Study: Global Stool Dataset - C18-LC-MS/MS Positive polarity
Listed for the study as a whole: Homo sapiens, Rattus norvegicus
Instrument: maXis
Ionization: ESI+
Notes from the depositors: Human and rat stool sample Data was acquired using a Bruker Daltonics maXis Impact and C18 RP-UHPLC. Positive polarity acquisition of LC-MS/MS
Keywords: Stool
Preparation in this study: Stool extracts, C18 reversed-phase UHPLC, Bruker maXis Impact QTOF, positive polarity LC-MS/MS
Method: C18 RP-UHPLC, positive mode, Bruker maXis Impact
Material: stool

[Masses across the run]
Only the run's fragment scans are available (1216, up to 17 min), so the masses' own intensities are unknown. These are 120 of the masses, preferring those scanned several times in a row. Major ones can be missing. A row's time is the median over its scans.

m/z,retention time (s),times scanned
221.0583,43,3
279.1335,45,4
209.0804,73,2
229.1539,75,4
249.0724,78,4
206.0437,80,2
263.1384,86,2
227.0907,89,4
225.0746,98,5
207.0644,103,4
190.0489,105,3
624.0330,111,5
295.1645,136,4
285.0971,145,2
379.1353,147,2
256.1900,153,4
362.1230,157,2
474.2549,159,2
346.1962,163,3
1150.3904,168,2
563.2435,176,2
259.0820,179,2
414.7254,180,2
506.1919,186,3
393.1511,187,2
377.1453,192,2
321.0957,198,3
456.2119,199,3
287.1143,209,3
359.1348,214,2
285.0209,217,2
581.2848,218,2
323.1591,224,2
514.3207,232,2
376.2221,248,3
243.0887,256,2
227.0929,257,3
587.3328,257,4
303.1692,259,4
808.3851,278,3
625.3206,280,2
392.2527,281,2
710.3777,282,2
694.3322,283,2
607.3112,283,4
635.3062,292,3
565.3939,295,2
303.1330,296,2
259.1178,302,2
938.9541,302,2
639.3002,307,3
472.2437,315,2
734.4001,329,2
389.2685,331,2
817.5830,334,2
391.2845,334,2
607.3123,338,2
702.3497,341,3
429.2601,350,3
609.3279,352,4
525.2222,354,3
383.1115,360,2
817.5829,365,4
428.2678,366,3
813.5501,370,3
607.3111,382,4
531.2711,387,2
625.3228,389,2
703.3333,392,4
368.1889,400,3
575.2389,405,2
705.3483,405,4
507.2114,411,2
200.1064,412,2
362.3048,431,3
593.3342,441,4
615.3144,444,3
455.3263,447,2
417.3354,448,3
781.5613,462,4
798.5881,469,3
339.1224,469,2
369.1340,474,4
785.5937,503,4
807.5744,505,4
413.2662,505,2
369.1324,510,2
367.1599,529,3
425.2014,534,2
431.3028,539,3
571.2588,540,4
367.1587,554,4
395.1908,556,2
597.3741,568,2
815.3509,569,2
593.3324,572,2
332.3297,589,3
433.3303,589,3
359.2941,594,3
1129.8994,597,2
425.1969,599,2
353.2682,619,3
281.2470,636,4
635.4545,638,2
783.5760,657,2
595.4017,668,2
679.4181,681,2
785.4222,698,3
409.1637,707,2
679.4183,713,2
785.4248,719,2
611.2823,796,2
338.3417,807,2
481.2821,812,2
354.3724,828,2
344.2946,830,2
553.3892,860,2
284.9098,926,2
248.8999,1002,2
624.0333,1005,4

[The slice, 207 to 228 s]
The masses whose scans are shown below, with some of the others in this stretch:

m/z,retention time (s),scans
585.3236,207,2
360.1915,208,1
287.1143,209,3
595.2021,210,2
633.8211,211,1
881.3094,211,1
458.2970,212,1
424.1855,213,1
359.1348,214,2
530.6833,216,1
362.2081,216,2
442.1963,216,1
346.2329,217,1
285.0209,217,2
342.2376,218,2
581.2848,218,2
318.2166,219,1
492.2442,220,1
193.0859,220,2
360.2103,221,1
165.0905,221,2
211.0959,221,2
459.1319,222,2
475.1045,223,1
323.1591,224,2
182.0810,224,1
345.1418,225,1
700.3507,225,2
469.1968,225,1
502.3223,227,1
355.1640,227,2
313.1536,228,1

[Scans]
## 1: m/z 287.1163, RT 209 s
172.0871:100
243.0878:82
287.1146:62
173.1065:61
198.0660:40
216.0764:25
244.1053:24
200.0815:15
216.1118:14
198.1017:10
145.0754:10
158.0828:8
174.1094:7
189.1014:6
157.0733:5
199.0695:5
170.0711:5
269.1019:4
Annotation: Fragments with one fitting formula: 173.1065 C11H13N2+, 145.0754 C9H9N2+. Candidate ion formulas, none certain: C12H20N2O4P+, score 0.47. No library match.

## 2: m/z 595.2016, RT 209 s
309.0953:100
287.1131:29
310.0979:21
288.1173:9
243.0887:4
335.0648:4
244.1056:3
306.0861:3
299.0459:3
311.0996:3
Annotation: Tentative composition C28H28N8NaO6+.

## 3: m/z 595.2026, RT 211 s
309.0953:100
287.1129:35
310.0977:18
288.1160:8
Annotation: Tentative composition C28H28N8NaO6+.

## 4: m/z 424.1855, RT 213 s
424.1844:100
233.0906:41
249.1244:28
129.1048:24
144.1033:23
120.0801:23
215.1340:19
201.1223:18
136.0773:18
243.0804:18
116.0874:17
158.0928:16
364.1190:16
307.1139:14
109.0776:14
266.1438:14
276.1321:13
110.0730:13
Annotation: Fragments with one fitting formula: 120.0801 C8H10N+. Commonly read as 120.0801 (phenylalanine immonium), though other structures fit. Formula: undetermined. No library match.

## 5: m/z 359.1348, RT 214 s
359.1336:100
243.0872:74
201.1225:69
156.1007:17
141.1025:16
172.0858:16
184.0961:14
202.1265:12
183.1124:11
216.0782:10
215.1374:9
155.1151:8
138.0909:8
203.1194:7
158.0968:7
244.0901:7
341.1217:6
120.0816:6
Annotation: Tentative composition C17H19N4O5+. Class: Pteridines and derivatives.
Candidates, with the chance of each: 0.14 Riboflavin, Cc1cc2nc3c(=O)[nH]c(=O)nc-3n(CC(O)C(O)C(O)CO)c2cc1C as [M+H-H2O]+; 0.04 Cc1cc2nc3c(=O)[nH]c(=O)nc-3n(CC3OCC(O)C3O)c2cc1C as [M+H]+; 0.04 Cc1cc2nc3c(O)nc(=O)n(C4CC(O)C(CO)O4)c3nc2cc1C as [M+H]+ (in silico); 0.78 not listed

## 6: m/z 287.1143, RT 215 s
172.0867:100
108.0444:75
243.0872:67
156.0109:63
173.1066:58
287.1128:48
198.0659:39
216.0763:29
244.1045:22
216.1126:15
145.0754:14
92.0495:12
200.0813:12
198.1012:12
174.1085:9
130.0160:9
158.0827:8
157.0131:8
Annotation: [M+H]+ of C14H14N4O3, probably 10-(2-hydroxyethyl)-7,8-dimethylbenzo[g]pteridine-2,4-dione, Cc1cc2nc3c(=O)[nH]c(=O)nc-3n(CCO)c2cc1C. Class: Pteridines and derivatives.
Candidates for C14H14N4O3 [M+H]+, with the chance of each: 0.75 10-(2-hydroxyethyl)-7,8-dimethylbenzo[g]pteridine-2,4-dione, Cc1cc2nc3c(=O)[nH]c(=O)nc-3n(CCO)c2cc1C; 0.25 not listed

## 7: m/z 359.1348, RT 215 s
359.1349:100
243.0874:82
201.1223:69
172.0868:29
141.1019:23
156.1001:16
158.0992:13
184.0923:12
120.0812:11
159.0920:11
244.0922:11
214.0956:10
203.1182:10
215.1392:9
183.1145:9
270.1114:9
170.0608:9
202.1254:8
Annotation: Tentative composition C17H19N4O5+. Class: Pteridines and derivatives.
Candidates, with the chance of each: 0.14 Riboflavin, Cc1cc2nc3c(=O)[nH]c(=O)nc-3n(CC(O)C(O)C(O)CO)c2cc1C as [M+H-H2O]+; 0.04 Cc1cc2nc3c(=O)[nH]c(=O)nc-3n(CC3OCC(O)C3O)c2cc1C as [M+H]+; 0.04 Cc1cc2nc3c(O)nc(=O)n(C4CC(O)C(CO)O4)c3nc2cc1C as [M+H]+ (in silico); 0.78 not listed

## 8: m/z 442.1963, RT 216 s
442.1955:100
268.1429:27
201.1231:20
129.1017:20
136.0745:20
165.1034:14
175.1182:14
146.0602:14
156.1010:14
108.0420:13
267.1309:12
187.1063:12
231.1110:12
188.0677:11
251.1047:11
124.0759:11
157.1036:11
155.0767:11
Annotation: Tentative composition C23H28N3O6+. Another ion of the same compound would help confirm this.

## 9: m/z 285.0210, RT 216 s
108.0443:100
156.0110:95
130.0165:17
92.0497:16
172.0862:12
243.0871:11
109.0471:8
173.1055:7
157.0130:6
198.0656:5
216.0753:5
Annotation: [M+H]+ of C10H9ClN4O2S, probably Sulfachloropyridazine, Nc1ccc(S(=O)(=O)Nc2ccc(Cl)nn2)cc1.
Candidates for C10H9ClN4O2S [M+H]+, with the chance of each: 0.88 Sulfachloropyridazine, Nc1ccc(S(=O)(=O)Nc2ccc(Cl)nn2)cc1; 0.04 Sulfaclozine, Nc1ccc(S(=O)(=O)Nc2cncc(Cl)n2)cc1; 0.08 not listed

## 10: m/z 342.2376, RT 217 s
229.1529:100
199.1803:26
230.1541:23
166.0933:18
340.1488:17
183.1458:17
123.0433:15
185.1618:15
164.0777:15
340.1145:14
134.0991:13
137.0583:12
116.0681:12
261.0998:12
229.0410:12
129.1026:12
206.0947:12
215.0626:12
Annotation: Ion C17H32N3O4+, likely [M+H]+ of C17H31N3O4; structure open.

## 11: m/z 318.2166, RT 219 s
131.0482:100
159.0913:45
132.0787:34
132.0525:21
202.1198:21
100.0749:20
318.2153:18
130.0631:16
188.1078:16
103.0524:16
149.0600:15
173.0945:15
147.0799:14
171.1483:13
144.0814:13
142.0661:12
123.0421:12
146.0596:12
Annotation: Fragments with one fitting formula: 159.0913 C10H11N2+. Commonly read as 159.0913 (tryptophan immonium), though other structures fit. Formula: undetermined. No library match.

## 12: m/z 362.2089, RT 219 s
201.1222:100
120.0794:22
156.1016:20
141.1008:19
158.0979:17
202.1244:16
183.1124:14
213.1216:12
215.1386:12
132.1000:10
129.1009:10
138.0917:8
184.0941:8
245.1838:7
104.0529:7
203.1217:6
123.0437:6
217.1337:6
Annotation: Tentative composition C16H30N3O6+. The selected precursor is its M+2 isotope peak.

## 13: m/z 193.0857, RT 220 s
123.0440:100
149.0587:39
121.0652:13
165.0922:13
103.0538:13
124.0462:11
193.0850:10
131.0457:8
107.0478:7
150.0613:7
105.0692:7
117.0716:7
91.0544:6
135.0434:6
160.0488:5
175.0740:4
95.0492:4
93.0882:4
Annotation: Composition C11H13O3+; not identified further.

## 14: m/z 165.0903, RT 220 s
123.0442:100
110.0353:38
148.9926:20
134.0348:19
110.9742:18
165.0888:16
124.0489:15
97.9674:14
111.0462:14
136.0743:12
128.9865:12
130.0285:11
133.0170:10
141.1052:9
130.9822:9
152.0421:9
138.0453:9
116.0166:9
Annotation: Composition C10H13O2+; not identified further. May be an in-source fragment.

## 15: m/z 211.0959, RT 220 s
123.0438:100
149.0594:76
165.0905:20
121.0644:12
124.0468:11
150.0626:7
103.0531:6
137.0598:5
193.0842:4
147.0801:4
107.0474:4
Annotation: Losses from the precursor: CH2O2 to 165.0905. Tentatively O=C(O)CCCCc1cc(O)cc(O)c1 (C11H14O4, [M+H]+).
Candidates for C11H14O4 [M+H]+, with the chance of each: 0.59 O=C(O)CCCCc1cc(O)cc(O)c1; 0.06 5-34DiHydroxyPhenylValeric acid, O=C(O)CCCCc1ccc(O)c(O)c1; 0.35 not listed

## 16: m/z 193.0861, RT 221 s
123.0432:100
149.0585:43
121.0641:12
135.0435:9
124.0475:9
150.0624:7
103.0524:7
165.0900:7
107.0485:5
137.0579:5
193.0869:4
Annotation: Elutes with scan 15, and the two masses fit one molecule, C11H14O4, as [M+H]+ there and [M+H-H2O]+ here. The ion is then C11H13O3+.

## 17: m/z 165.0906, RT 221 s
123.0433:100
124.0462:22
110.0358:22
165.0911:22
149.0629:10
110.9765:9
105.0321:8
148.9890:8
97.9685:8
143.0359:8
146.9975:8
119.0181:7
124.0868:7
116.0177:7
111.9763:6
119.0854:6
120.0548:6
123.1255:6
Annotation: Composition C10H13O2+; not identified further. May be an in-source fragment.

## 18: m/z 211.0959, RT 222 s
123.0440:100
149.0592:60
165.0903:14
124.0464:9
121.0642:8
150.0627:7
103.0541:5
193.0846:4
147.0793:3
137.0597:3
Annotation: Losses from the precursor: CH2O2 to 165.0903. Tentatively O=C(O)CCCCc1cc(O)cc(O)c1 (C11H14O4, [M+H]+).
Candidates for C11H14O4 [M+H]+, with the chance of each: 0.59 O=C(O)CCCCc1cc(O)cc(O)c1; 0.06 5-34DiHydroxyPhenylValeric acid, O=C(O)CCCCc1ccc(O)c(O)c1; 0.35 not listed

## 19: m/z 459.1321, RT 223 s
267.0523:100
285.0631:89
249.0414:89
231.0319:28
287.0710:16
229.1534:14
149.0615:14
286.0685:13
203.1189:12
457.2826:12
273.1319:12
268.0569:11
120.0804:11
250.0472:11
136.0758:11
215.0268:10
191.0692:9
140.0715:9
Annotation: Fragments with one fitting formula: 136.0758 C8H10NO+, 120.0804 C8H10N+. Candidate ion formulas, none certain: C21H23N4O6S+, score 0.17. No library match.

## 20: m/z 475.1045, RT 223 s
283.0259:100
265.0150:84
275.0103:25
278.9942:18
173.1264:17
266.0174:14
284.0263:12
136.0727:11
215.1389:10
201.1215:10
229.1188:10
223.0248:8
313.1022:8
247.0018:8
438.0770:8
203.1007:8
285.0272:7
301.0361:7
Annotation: Formula: undetermined. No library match.

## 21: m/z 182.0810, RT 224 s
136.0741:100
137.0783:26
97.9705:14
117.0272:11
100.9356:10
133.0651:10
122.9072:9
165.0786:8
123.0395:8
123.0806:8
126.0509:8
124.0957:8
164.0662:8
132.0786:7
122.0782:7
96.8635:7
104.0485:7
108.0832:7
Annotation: Ion C9H12NO3+, likely [M+H]+ of C9H11NO3; structure open.
Candidates for C9H11NO3 [M+H]+, with the chance of each: 0.18 o-Tyrosine, NC(Cc1ccccc1O)C(=O)O; 0.82 not listed

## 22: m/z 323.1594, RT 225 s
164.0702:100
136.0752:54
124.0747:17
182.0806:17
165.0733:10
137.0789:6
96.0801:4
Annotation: Tentative composition C16H23N2O5+.

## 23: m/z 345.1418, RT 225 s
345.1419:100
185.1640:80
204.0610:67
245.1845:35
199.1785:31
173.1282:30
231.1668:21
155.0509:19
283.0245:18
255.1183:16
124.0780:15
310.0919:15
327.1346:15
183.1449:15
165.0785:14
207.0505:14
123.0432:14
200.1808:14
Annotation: Composition C16H22N2NaO5+; not identified further. Another ion of the same compound would help confirm this.

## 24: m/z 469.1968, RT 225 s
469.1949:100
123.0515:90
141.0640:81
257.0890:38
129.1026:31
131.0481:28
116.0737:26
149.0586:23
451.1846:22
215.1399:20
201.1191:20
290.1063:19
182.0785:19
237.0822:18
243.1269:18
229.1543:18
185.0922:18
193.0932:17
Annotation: Losses from the precursor: H2O to 451.1846. Formula: undetermined. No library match.

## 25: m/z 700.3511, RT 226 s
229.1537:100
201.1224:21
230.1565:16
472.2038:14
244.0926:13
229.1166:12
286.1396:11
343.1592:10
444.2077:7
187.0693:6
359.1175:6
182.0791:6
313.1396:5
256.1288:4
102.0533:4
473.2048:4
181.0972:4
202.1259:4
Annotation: Tentative composition C30H50N7O12+.

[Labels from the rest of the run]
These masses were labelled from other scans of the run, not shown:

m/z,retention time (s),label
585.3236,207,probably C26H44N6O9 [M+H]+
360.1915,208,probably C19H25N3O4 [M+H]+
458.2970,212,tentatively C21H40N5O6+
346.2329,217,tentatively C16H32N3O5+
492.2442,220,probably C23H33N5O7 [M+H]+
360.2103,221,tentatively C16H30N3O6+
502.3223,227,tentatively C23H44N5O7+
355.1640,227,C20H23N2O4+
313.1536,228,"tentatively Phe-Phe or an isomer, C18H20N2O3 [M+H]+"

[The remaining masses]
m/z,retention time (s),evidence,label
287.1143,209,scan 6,"likely 10-(2-hydroxyethyl)-7,8-dimethylbenzo[g]pteridine-2,4-dione, C14H14N4O3 [M+H]+"
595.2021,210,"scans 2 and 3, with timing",probably [2M+Na]+ of the molecule that gives 287.1143 (C14H14N4O3)
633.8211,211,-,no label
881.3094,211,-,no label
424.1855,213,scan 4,no label
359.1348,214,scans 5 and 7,tentatively C17H19N4O5+
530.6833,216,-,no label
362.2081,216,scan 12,perhaps an isotope peak of C16H30N3O6+
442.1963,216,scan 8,tentatively C23H28N3O6+
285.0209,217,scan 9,"likely Sulfachloropyridazine, C10H9ClN4O2S [M+H]+, often an added standard"
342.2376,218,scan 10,probably C17H31N3O4 [M+H]+
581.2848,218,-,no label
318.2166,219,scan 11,no label
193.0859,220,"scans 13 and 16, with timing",probably [M+H-H2O]+ of the molecule that gives 211.0959 (tentatively O=C(O)CCCCc1cc(O)cc(O)c1)
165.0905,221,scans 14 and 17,C10H13O2+
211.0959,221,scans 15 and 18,"tentatively O=C(O)CCCCc1cc(O)cc(O)c1, C11H14O4 [M+H]+"
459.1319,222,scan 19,no label
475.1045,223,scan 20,no label
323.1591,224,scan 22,tentatively C16H23N2O5+
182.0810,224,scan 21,probably C9H11NO3 [M+H]+
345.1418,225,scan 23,probably C16H22N2NaO5+
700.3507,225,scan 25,tentatively C30H50N7O12+
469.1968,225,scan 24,no label

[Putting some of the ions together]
- At 209 s, 2 masses probably come from one molecule, likely 10-(2-hydroxyethyl)-7,8-dimethylbenzo[g]pteridine-2,4-dione (C14H14N4O3): 287.1143 [M+H]+ and 595.2021 [2M+Na]+.
- At 221 s, 2 masses probably come from one molecule, tentatively O=C(O)CCCCc1cc(O)cc(O)c1 (C11H14O4): 211.0959 [M+H]+ and 193.0859 [M+H-H2O]+.